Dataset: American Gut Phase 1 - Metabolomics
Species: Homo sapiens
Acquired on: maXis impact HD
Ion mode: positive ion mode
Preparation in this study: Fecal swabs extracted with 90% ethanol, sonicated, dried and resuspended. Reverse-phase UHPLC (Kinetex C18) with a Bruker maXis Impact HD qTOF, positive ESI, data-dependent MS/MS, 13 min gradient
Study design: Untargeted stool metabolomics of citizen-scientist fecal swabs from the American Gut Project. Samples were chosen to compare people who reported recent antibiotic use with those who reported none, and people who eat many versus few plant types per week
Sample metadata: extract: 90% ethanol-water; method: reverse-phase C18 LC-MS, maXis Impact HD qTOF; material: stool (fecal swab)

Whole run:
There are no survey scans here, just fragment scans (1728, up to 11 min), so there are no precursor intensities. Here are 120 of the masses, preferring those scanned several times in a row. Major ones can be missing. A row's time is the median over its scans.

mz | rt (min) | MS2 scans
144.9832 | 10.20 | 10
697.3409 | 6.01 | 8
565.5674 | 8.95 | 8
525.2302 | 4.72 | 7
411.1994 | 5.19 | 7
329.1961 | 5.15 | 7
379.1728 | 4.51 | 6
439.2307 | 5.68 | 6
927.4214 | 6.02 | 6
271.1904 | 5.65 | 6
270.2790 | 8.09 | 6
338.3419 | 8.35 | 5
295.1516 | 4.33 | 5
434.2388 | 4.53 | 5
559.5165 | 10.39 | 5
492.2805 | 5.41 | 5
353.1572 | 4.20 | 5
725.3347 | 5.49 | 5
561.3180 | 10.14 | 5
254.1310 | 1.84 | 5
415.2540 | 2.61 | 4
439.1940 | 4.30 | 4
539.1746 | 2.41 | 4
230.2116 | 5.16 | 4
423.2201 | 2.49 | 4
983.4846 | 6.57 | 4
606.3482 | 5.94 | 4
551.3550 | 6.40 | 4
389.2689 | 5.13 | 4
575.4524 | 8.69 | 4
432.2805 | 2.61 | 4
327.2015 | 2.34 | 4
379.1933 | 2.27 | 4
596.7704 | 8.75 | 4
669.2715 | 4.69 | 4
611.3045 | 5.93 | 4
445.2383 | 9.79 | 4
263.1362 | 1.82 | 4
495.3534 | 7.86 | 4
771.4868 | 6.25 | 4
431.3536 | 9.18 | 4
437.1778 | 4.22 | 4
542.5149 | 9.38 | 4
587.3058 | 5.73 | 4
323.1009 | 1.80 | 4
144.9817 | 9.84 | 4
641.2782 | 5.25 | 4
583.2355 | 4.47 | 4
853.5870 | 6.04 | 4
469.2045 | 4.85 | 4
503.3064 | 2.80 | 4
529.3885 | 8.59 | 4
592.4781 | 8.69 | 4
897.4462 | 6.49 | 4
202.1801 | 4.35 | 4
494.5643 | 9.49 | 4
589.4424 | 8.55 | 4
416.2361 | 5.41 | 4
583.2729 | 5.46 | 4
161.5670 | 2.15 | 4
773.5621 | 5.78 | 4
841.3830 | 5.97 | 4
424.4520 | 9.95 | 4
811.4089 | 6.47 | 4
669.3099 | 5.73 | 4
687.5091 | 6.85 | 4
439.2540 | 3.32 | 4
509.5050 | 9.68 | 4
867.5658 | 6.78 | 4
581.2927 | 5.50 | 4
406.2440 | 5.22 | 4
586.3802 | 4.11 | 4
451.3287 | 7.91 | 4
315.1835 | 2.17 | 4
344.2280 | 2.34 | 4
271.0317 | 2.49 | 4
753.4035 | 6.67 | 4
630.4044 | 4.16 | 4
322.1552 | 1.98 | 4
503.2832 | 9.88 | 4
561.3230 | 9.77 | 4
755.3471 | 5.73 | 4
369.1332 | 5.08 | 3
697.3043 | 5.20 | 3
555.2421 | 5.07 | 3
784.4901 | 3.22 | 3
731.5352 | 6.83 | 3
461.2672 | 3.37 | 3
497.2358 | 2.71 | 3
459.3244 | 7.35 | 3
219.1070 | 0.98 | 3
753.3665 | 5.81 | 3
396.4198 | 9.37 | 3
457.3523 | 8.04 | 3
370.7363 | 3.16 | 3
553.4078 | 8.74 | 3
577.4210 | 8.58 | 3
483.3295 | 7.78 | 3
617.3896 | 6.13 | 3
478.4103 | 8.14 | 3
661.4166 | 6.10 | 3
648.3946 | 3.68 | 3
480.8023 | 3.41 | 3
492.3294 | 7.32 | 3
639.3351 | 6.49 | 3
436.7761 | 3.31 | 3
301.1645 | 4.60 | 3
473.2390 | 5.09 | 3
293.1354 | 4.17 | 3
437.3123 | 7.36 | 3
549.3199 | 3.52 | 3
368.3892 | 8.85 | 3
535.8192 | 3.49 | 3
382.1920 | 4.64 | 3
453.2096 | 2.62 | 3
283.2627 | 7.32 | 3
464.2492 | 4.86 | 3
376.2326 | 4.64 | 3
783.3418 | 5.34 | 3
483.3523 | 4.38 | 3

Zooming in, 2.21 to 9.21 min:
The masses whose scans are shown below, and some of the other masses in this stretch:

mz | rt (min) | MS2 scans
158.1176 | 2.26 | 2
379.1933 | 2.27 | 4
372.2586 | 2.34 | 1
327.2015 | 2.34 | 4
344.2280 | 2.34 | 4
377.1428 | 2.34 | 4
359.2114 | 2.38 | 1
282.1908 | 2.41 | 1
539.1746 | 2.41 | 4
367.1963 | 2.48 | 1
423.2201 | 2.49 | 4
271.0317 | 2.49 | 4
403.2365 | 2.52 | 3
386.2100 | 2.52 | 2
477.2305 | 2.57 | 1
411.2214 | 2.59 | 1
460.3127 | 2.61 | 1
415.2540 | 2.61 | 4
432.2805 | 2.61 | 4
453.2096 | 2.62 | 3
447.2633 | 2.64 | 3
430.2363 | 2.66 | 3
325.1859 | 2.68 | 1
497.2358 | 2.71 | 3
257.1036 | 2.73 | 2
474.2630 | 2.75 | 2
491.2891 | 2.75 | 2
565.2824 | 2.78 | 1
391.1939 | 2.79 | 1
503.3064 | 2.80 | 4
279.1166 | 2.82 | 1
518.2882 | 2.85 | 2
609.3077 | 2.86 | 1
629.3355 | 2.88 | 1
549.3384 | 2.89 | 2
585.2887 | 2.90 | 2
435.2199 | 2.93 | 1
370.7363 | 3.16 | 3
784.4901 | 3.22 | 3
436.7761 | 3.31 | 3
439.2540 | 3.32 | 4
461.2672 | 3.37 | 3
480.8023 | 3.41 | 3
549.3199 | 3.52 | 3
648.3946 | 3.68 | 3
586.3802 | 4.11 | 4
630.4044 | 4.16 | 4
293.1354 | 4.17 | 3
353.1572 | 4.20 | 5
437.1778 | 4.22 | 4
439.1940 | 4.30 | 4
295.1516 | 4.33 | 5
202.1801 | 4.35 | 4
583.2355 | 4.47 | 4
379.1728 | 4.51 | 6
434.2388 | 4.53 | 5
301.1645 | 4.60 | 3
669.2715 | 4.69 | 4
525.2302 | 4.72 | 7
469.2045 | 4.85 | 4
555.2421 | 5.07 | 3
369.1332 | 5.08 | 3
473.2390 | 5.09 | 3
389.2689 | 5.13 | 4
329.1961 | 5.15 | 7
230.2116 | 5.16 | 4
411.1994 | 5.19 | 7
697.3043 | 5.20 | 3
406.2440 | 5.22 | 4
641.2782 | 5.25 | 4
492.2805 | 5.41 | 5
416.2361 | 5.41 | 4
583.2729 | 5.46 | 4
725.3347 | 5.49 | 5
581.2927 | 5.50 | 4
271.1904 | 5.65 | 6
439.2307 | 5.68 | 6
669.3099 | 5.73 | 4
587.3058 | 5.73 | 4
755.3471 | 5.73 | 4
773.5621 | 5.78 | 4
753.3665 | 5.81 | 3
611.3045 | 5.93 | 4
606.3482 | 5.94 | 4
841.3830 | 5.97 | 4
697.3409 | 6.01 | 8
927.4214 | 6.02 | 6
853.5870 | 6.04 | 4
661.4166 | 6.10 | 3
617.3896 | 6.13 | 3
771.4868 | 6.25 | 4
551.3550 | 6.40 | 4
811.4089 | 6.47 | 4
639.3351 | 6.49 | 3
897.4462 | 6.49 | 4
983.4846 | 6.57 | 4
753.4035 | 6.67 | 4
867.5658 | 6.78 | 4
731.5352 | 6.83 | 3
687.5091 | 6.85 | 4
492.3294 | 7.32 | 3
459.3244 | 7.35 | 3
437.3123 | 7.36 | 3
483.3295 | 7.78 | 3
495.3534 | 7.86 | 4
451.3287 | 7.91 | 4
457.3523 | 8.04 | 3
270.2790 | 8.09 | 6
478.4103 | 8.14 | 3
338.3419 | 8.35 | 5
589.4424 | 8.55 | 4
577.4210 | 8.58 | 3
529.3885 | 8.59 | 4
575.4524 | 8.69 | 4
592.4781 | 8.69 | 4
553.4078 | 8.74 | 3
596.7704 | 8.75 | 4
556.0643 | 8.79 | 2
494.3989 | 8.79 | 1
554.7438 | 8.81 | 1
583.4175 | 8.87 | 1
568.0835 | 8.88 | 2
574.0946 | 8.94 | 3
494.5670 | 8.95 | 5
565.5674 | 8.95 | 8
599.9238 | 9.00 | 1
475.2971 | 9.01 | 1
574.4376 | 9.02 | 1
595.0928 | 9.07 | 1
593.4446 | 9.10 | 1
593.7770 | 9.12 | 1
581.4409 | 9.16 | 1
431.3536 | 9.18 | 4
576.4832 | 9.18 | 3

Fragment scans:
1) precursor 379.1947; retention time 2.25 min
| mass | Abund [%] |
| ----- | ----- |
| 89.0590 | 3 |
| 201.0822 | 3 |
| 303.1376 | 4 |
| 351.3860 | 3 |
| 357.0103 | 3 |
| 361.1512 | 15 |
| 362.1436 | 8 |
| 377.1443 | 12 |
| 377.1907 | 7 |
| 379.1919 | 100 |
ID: Fragments with one fitting formula: 89.0590 C4H9O2+. Often a marker: 89.0590 (polyethylene glycol unit); isomers are possible. No confident formula. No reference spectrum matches.

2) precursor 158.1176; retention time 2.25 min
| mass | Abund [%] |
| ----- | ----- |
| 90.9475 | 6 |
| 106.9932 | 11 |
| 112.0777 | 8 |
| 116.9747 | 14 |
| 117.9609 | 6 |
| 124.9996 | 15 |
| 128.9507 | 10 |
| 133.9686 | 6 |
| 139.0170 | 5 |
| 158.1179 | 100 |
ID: Tentative composition C8H16NO2+.

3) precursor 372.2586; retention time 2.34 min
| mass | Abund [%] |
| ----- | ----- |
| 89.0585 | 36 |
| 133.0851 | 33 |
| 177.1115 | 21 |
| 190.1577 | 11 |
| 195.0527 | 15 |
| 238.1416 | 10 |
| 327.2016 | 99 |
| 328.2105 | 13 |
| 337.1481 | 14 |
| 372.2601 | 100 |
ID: Precursor loses C2H7N to 327.2016. No confident formula. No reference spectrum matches.

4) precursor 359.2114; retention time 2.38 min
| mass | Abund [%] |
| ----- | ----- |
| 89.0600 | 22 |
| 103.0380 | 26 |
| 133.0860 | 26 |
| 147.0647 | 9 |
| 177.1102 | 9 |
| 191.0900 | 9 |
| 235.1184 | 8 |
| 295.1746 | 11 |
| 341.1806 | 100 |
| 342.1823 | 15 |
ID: Reads as magnesium adduct ion (MgC17H35O4S+). (p = 0.81)

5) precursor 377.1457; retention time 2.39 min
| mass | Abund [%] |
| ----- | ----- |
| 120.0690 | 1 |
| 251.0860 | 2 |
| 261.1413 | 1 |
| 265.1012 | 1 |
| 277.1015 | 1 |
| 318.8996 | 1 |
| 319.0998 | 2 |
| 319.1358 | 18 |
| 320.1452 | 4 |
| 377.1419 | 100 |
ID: Formula candidates: C20H20F3N2O2+, score 0.19. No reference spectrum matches.

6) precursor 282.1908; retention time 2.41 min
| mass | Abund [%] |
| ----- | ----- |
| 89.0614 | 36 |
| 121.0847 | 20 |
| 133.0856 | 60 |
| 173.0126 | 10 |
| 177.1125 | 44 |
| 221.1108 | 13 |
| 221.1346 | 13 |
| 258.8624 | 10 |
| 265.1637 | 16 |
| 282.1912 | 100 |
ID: Ion formula C12H28NO6+; adduct and structure open. A better scan would help confirm this. (p = 0.96).
Fragment ions:
  121.0847: C5H13O3+ loss of C7H15NO3
  265.1637: C12H25O6+ loss of NH3
  282.1912: C12H28NO6+ precursor

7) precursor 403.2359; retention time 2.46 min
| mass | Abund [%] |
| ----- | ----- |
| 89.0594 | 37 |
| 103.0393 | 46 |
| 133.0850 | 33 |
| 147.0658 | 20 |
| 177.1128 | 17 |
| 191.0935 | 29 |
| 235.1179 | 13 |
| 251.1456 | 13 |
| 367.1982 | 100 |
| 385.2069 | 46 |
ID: Reads as metal adduct ion. (p = 0.55)

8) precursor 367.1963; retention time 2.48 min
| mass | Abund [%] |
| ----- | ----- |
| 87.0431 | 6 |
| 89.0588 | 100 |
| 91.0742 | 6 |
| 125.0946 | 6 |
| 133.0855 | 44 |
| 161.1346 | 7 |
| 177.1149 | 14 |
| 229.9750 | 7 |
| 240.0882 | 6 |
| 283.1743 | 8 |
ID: Likely formula C16H30O9 ([M+H]+, ion C16H31O9+). A better scan would help confirm this. (p = 0.75).
Fragment ions:
  87.0431: C4H7O2+
  89.0588: C4H9O2+
  91.0742: C4H11O2+
  283.1743: C12H27O7+ loss of C4H4O2

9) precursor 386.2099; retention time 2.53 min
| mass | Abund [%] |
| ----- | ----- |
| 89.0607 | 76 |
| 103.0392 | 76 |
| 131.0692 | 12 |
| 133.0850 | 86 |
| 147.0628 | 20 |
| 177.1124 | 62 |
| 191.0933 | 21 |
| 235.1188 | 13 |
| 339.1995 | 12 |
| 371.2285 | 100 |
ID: Reads as magnesium adduct ion (MgC13H34N2O9+). (p = 0.74)

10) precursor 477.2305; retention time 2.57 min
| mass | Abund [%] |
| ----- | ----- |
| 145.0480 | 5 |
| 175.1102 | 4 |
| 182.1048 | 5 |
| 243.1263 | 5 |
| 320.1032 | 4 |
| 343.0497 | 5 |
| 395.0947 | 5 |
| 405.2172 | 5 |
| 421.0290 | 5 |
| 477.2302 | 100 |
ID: Tentative composition C20H38NaO11+. This ion alone may not settle the call.

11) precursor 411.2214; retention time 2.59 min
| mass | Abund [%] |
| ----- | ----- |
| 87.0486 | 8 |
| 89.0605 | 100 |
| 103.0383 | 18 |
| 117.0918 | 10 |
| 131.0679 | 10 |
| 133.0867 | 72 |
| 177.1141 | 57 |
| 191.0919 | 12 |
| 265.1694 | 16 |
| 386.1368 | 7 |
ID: Tentative composition C18H35O10+. A better scan would help confirm this.

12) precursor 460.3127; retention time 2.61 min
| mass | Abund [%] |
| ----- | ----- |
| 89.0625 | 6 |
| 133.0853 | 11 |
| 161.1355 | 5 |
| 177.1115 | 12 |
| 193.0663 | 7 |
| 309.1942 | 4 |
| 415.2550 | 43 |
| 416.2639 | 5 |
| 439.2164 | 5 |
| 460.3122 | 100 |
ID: Precursor loses C2H7N to 415.2550. No confident formula. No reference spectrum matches.

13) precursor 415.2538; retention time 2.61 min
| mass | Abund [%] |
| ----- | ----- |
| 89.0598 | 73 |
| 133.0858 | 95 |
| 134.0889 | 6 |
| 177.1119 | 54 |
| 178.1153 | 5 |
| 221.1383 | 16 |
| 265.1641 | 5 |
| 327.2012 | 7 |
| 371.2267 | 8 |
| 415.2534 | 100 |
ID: [M+H]+, C18H38O10, OCCOCCOCCOCCOCCOCCOCCOCCOCCO, Nonaethylene glycol [level 2]. (Organooxygen compounds).
Fragment ions:
  89.0598: C4H9O2+ (*CCOCCO)
  221.1383: C10H21O5+ (*CCOCCOCCOCCOCCO)
  265.1641: C12H25O6+ (*CCOCCOCCOCCOCCOCCO)
  327.2012: C14H31O8+ (*OCCOCCOCCOCCOCCOCCOCCO)
  371.2267: C16H35O9+ loss of C2H4O
  415.2534: C18H39O10+ precursor

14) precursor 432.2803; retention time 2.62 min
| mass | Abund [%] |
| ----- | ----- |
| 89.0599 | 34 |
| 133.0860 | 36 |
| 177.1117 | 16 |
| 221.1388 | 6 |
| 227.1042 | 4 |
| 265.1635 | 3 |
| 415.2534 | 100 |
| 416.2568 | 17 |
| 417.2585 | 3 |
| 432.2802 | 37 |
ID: Appears at about the same time as scan 13, and together they fit one molecule, C18H38O10, as [M+H]+ there and [M+NH4]+ here. [M+NH4]+ of C18H38O10, probably Nonaethylene glycol, OCCOCCOCCOCCOCCOCCOCCOCCOCCO. (p = 0.87). Likely class: Organooxygen compounds.
Chance of each structure for C18H38O10 [M+NH4]+:
  Nonaethylene glycol, OCCOCCOCCOCCOCCOCCOCCOCCOCCO 0.87
  something else 0.13
Fragment ions:
  89.0599: C4H9O2+ (*CCOCCO)
  221.1388: C10H21O5+ (*CCOCCOCCOCCOCCO)
  415.2534: C18H39O10+ loss of NH3
  432.2802: C18H42NO10+ precursor

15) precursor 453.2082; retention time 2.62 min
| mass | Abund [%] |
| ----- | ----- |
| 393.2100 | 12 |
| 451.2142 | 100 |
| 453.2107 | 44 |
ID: Appears at about the same time as scan 13, and together they fit one molecule, C18H38O10, as [M+H]+ there and [M+K]+ here. That would make the ion C18H38KO10+.

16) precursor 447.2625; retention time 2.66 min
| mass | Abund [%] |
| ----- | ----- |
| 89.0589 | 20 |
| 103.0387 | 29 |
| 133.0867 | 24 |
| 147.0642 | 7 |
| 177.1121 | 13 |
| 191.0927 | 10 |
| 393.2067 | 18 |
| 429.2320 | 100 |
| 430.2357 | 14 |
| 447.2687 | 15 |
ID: Fragments with one fitting formula: 103.0387 C4H7O3+, 89.0589 C4H9O2+. Often a marker: 89.0589 (polyethylene glycol unit); isomers are possible. No confident formula. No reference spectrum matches.

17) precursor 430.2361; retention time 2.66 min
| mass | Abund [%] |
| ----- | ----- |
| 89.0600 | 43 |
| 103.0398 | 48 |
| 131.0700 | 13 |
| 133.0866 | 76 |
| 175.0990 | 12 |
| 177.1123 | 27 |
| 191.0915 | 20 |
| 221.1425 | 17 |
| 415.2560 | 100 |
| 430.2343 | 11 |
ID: Fragments with one fitting formula: 89.0600 C4H9O2+. Often a marker: 89.0600 (polyethylene glycol unit); isomers are possible. No confident formula. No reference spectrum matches.

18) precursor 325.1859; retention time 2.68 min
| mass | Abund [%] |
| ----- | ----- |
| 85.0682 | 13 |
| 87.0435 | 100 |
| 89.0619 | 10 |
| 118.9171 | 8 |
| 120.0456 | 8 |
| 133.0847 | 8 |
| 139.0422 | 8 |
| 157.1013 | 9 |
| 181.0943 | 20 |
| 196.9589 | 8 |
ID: Tentative composition C14H29O8+. This spectrum alone may not be enough to confirm it. (p = 0.76).
Fragment ions:
  87.0435: C4H7O2+
  157.1013: C12H13+

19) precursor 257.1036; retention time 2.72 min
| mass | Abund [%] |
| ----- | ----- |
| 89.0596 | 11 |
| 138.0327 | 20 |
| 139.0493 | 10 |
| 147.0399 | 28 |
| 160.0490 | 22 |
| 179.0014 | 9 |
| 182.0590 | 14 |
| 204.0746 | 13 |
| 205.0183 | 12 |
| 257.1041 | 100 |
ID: Fragments with one fitting formula: 139.0493 C6H7N2O2+, 89.0596 C4H9O2+. Often a marker: 89.0596 (polyethylene glycol unit); isomers are possible. No confident formula. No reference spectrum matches.

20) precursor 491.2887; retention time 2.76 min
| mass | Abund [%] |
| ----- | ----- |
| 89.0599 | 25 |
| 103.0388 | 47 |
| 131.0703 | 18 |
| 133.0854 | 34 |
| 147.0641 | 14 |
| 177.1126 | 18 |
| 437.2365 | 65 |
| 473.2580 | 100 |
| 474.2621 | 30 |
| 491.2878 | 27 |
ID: Tentative composition C28H44O5P+. This spectrum alone may not be enough to confirm it.

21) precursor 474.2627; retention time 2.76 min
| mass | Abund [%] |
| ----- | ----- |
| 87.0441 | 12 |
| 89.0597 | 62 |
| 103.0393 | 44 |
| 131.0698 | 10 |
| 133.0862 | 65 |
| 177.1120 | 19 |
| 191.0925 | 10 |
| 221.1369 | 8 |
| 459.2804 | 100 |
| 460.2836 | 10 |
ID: Fragments with one fitting formula: 103.0393 C4H7O3+, 89.0597 C4H9O2+, 87.0441 C4H7O2+. Often a marker: 89.0597 (polyethylene glycol unit); isomers are possible. No confident formula. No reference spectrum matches.

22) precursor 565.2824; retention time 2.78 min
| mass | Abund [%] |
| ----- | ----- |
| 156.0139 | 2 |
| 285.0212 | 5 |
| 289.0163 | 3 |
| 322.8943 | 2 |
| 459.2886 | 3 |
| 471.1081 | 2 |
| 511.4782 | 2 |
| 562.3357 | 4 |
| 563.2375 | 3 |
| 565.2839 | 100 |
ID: Tentative composition C24H46NaO13+. This ion alone may not settle the call.

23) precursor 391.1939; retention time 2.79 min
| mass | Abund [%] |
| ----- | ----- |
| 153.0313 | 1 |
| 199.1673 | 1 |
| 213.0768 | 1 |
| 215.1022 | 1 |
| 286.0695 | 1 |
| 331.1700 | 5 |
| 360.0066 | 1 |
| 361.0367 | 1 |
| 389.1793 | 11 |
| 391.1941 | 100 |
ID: Tentative composition C16H32NaO9+. This ion alone may not settle the call.

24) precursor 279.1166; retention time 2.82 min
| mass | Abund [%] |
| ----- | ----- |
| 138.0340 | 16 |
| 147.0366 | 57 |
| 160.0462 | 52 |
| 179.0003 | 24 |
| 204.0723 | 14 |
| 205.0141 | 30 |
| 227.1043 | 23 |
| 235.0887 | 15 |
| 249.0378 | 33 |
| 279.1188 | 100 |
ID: No confident formula. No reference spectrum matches.

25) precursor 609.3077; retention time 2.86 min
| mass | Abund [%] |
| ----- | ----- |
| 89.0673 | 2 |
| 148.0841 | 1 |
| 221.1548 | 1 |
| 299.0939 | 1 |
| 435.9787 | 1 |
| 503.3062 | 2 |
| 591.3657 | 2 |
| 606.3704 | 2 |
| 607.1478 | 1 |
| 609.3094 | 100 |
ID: Ion formula C26H50NaO14+; adduct and structure open. This ion alone may not settle the call.

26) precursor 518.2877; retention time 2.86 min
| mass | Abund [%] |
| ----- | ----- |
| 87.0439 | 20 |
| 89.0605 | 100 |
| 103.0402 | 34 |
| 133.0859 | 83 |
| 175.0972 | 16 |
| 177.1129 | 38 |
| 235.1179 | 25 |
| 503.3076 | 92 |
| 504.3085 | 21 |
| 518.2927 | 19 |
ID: Fragments with one fitting formula: 89.0605 C4H9O2+, 87.0439 C4H7O2+. Often a marker: 89.0605 (polyethylene glycol unit); isomers are possible. No confident formula. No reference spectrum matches.

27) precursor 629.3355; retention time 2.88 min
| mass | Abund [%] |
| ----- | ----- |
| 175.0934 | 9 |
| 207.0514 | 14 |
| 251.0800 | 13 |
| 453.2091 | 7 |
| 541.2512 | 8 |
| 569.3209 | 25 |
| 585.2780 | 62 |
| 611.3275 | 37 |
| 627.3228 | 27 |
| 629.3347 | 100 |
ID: No confident formula. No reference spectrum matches.

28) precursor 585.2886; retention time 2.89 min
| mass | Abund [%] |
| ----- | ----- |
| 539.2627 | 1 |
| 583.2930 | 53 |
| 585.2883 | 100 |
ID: Tentative composition C24H50KO13+. A better scan would help confirm this.

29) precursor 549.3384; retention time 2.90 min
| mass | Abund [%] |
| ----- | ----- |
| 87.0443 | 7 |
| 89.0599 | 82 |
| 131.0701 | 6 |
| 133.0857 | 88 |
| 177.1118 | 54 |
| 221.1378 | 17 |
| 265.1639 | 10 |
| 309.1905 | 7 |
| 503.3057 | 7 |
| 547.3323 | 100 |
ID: Fragments with one fitting formula: 89.0599 C4H9O2+, 87.0443 C4H7O2+. Often a marker: 89.0599 (polyethylene glycol unit); isomers are possible. No confident formula. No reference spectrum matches.

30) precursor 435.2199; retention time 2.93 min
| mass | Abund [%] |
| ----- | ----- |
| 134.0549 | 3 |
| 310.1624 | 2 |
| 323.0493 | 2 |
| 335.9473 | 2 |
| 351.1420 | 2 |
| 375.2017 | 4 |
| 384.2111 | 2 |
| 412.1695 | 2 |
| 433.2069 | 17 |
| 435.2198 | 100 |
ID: Tentative composition C18H36NaO10+. This ion alone may not settle the call.

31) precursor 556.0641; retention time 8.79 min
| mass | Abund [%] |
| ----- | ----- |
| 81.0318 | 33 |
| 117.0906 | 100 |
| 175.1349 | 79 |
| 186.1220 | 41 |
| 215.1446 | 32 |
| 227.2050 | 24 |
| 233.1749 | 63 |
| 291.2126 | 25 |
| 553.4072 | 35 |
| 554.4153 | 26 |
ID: No confident formula. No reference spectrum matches.

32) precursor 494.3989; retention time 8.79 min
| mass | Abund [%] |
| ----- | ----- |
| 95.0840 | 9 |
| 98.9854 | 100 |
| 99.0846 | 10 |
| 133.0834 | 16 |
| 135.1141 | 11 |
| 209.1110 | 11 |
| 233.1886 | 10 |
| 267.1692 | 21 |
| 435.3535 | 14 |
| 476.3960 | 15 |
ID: Tentative composition C26H57NO5P+. A better scan would help confirm this.

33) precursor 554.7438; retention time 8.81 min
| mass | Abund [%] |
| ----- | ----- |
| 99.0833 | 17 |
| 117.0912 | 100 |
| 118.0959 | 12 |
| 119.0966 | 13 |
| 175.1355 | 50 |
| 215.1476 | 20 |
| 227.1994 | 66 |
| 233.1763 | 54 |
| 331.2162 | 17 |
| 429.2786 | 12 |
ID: Fragments with one fitting formula: 117.0912 C6H13O2+. No confident formula. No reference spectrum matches.

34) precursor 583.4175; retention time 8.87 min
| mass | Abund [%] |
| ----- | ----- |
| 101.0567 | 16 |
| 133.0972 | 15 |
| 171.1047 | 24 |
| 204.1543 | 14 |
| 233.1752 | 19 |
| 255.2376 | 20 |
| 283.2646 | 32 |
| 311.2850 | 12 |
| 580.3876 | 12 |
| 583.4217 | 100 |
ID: No confident formula. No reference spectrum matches.

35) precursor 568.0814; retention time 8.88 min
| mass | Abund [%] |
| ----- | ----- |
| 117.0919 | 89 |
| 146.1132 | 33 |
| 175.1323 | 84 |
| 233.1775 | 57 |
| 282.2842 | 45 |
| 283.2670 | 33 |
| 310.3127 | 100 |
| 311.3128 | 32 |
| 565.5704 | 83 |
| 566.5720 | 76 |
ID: No confident formula. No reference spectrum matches.

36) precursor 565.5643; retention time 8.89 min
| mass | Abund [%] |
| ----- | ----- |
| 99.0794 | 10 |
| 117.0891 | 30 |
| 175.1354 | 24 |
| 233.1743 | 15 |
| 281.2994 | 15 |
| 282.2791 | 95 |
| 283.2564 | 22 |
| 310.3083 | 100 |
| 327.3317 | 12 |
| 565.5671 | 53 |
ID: Tentative composition C36H73N2O2+. (p = 0.52).
Chance of each structure for C36H72N2O2 [M+H]+:
  N-[2-(hexadecanoylamino)ethyl]octadecanamide, CCCCCCCCCCCCCCCCCC(=O)NCCNC(=O)CCCCCCCCCCCCCCC 0.20
  N-[4-(hexadecanoylamino)butyl]hexadecanamide, CCCCCCCCCCCCCCCC(=O)NCCCCNC(=O)CCCCCCCCCCCCCCC 0.05
  something else 0.75
Fragment ions:
  99.0794: C6H11O+
  175.1354: C12H17N+•
  282.2791: C18H36NO+
  310.3083: C20H40NO+
  565.5671: C36H73N2O2+ precursor

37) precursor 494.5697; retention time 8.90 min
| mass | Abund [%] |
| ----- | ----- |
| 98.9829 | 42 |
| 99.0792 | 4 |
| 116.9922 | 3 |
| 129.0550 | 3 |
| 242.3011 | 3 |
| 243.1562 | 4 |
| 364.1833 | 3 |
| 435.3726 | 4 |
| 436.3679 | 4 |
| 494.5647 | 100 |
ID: Fragments with one fitting formula: 129.0550 C6H9O3+. No confident formula. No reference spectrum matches.

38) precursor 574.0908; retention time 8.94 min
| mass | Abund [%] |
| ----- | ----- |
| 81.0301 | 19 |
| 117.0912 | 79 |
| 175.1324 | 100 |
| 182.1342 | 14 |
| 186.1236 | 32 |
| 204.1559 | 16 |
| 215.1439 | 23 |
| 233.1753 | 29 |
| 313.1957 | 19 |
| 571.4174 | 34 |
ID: Fragments with one fitting formula: 117.0912 C6H13O2+. No confident formula. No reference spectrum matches.

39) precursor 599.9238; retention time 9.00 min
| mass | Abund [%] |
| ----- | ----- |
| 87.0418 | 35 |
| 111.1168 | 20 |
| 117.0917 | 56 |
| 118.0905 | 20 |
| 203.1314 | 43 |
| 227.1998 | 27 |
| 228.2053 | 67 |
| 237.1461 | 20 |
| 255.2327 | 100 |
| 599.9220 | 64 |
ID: Fragments with one fitting formula: 117.0917 C6H13O2+, 111.1168 C8H15+. No confident formula. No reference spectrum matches.

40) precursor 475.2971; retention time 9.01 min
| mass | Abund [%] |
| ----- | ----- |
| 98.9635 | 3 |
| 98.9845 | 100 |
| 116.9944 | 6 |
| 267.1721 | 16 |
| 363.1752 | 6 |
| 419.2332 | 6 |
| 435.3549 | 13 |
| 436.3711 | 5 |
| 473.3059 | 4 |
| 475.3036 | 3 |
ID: Tentative composition C28H44O4P+. A better scan would help confirm this. (p = 0.76).
Fragment ions:
  98.9845: H4O4P+
  267.1721: C12H28O4P+
  419.2332: C24H36O4P+ loss of C4H8

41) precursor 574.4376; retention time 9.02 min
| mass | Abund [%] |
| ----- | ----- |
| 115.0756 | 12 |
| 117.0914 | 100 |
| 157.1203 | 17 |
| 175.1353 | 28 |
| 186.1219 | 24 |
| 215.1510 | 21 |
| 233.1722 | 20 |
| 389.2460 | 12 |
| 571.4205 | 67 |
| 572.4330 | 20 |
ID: Fragments with one fitting formula: 117.0914 C6H13O2+, 115.0756 C6H11O2+. No confident formula. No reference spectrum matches.

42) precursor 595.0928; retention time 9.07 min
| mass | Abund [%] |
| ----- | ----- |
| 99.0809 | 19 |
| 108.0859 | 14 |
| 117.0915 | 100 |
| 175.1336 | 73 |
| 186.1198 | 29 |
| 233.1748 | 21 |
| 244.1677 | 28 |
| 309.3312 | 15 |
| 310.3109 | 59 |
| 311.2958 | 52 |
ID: Fragments with one fitting formula: 117.0915 C6H13O2+, 99.0809 C6H11O+. No confident formula. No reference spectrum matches.

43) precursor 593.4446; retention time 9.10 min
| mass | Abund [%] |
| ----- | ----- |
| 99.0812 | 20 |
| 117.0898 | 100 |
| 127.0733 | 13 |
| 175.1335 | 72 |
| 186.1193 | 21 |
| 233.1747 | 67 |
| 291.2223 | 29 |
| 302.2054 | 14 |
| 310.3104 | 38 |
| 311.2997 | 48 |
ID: Fragments with one fitting formula: 99.0812 C6H11O+. No confident formula. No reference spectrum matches.

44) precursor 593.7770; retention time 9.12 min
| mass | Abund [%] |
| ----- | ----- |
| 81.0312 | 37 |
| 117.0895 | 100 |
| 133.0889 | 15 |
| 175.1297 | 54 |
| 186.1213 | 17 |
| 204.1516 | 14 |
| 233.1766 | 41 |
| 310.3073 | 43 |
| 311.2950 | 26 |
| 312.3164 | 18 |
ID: No confident formula. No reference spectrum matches.

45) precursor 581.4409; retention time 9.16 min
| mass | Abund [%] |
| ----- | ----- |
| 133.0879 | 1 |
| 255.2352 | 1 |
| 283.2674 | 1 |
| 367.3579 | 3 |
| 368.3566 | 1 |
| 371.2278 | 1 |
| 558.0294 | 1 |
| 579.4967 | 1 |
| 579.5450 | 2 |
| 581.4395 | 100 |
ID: Tentative composition C32H62NaO7+. This ion alone may not settle the call.

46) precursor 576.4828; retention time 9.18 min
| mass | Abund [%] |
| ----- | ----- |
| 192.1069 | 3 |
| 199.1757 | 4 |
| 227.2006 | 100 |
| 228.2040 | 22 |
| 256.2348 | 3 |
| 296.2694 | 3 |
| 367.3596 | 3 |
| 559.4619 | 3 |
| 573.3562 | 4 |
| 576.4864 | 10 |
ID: Tentative composition C32H66NO7+. This ion alone may not settle the call. (p = 0.87).
Fragment ions:
  227.2006: C14H27O2+
  576.4864: C32H66NO7+ precursor

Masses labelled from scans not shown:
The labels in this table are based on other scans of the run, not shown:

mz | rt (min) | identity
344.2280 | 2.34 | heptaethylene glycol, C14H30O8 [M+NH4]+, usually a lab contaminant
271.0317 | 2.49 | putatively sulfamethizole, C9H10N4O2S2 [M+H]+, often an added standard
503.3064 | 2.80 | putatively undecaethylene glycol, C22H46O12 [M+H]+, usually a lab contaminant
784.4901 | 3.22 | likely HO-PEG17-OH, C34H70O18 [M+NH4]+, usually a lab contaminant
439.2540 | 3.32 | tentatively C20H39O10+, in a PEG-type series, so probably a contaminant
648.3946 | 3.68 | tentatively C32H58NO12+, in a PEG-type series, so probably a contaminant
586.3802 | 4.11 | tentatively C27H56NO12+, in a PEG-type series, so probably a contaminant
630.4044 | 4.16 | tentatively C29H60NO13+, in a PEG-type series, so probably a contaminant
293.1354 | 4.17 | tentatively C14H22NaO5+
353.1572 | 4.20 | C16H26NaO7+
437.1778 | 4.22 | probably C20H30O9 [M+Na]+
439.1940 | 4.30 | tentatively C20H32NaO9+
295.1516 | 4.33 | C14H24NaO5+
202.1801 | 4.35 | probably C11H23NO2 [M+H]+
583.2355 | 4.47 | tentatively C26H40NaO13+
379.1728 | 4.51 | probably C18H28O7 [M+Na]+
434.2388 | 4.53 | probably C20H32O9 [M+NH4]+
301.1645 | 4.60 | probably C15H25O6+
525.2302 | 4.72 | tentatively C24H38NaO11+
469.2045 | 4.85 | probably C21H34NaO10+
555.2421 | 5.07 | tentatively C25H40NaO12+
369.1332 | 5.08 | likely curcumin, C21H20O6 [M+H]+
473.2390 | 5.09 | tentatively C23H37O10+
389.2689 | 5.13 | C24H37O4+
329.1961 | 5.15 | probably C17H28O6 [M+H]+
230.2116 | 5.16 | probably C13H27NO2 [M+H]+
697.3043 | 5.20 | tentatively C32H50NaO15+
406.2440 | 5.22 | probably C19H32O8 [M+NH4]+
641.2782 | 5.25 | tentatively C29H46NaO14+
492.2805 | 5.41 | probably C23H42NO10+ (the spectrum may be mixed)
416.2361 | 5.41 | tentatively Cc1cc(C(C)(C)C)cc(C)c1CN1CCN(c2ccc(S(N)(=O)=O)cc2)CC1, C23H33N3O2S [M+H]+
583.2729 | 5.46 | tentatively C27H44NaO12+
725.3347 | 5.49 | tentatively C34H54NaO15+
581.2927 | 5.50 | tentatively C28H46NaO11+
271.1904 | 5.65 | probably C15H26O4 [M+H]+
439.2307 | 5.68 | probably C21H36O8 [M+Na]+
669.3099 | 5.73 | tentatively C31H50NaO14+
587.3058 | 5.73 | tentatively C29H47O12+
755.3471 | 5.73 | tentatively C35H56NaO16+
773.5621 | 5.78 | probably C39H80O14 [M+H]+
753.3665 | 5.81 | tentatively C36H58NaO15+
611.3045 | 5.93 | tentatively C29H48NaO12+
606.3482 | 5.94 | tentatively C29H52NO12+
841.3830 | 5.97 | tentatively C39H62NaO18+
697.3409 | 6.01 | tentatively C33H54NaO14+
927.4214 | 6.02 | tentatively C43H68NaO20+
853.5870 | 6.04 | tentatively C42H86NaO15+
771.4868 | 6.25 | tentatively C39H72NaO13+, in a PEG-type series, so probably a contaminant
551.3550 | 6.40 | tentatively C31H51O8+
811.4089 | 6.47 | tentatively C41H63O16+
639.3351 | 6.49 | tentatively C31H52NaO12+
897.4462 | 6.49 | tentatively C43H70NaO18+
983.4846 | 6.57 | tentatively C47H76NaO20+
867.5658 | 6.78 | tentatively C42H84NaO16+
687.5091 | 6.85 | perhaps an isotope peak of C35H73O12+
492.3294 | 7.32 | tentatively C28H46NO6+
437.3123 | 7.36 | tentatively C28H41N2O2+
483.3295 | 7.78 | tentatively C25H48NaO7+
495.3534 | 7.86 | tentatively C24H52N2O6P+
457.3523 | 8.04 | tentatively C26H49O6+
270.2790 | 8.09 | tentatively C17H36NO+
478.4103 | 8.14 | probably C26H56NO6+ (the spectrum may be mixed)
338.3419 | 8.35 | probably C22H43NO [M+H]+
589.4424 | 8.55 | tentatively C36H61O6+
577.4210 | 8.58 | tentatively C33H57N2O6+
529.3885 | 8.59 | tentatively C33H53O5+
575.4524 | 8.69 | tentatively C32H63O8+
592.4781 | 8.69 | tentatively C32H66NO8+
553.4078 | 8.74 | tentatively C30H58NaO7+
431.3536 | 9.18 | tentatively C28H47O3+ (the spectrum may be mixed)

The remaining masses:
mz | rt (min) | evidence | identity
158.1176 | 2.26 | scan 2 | tentatively C8H16NO2+
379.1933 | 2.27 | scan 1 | unassigned
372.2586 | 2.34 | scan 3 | unassigned
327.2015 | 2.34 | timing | probably [M+H]+ of the molecule that gives 344.2280 (heptaethylene glycol), usually a lab contaminant
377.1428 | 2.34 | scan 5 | unassigned
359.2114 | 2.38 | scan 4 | probably a magnesium adduct ion, in a PEG-type series, so probably a contaminant
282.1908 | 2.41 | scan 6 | probably C12H28NO6+
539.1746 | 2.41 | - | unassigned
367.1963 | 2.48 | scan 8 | probably C16H30O9 [M+H]+
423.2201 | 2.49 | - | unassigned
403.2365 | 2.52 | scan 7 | probably a metal adduct ion, in a PEG-type series, so probably a contaminant
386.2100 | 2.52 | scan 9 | probably a magnesium adduct ion
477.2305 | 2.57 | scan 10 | tentatively C20H38NaO11+
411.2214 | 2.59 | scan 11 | tentatively C18H35O10+
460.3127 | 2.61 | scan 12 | unassigned
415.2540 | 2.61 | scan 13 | putatively Nonaethylene glycol, C18H38O10 [M+H]+, usually a lab contaminant
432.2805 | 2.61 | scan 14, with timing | probably [M+NH4]+ of the molecule that gives 415.2540 (putatively Nonaethylene glycol), usually a lab contaminant
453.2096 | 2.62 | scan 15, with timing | probably [M+K]+ of the molecule that gives 415.2540 (putatively Nonaethylene glycol), usually a lab contaminant
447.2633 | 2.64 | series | likely a PEG-type polymer or detergent, one of a series with steps of C2H4O
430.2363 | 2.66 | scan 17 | unassigned
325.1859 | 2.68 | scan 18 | tentatively C14H29O8+
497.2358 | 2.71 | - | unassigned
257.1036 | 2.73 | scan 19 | unassigned
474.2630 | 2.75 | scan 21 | unassigned
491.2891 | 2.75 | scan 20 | tentatively C28H44O5P+, in a PEG-type series, so probably a contaminant
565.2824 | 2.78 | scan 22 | tentatively C24H46NaO13+
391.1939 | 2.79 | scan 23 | tentatively C16H32NaO9+
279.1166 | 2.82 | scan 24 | unassigned
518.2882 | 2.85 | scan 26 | unassigned
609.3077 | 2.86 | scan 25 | probably C26H50NaO14+
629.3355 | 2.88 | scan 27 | unassigned
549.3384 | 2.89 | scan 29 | unassigned
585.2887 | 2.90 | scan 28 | tentatively C24H50KO13+
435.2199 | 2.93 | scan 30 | tentatively C18H36NaO10+
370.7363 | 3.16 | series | likely a PEG-type polymer or detergent, one of a series with steps of C2H4O
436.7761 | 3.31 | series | likely a PEG-type polymer or detergent, one of a series with steps of C2H4O
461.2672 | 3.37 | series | likely a PEG-type polymer or detergent, one of a series with steps of C2H4O
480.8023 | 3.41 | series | likely a PEG-type polymer or detergent, one of a series with steps of C2H4O
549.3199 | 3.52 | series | likely a PEG-type polymer or detergent, one of a series with steps of C2H4O
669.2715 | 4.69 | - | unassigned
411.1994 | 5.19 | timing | probably [M+Na]+ of the molecule that gives 406.2440 (C19H32O8)
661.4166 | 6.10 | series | likely a PEG-type polymer or detergent, one of a series with steps of C2H4O
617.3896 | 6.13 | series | likely a PEG-type polymer or detergent, one of a series with steps of C2H4O
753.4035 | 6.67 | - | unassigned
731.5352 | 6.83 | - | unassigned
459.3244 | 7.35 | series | likely a PEG-type polymer or detergent, one of a series with steps of C2H4O
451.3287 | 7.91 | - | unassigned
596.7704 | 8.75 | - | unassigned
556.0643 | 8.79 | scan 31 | unassigned
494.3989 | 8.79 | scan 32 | tentatively C26H57NO5P+
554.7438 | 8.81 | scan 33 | unassigned
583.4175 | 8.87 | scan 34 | unassigned
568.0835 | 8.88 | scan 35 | unassigned
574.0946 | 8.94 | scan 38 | unassigned
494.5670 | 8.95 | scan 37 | unassigned
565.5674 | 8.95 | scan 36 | tentatively C36H73N2O2+
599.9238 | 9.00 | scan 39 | unassigned
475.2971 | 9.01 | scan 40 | tentatively C28H44O4P+
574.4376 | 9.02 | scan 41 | unassigned
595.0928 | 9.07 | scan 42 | unassigned
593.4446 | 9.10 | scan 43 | unassigned
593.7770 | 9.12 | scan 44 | unassigned
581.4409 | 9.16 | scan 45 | tentatively C32H62NaO7+
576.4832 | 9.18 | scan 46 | tentatively C32H66NO7+

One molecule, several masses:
- At 2.34 min, 2 masses probably come from one molecule, heptaethylene glycol (C14H30O8), usually a lab contaminant: 344.2280 [M+NH4]+ and 327.2015 [M+H]+.
- At 2.61 min, 3 masses probably come from one molecule, putatively Nonaethylene glycol (C18H38O10), usually a lab contaminant: 415.2540 [M+H]+, 432.2805 [M+NH4]+ and 453.2096 [M+K]+.
- At 5.22 min, 2 masses probably come from one molecule, C19H32O8: 406.2440 [M+NH4]+ and 411.1994 [M+Na]+.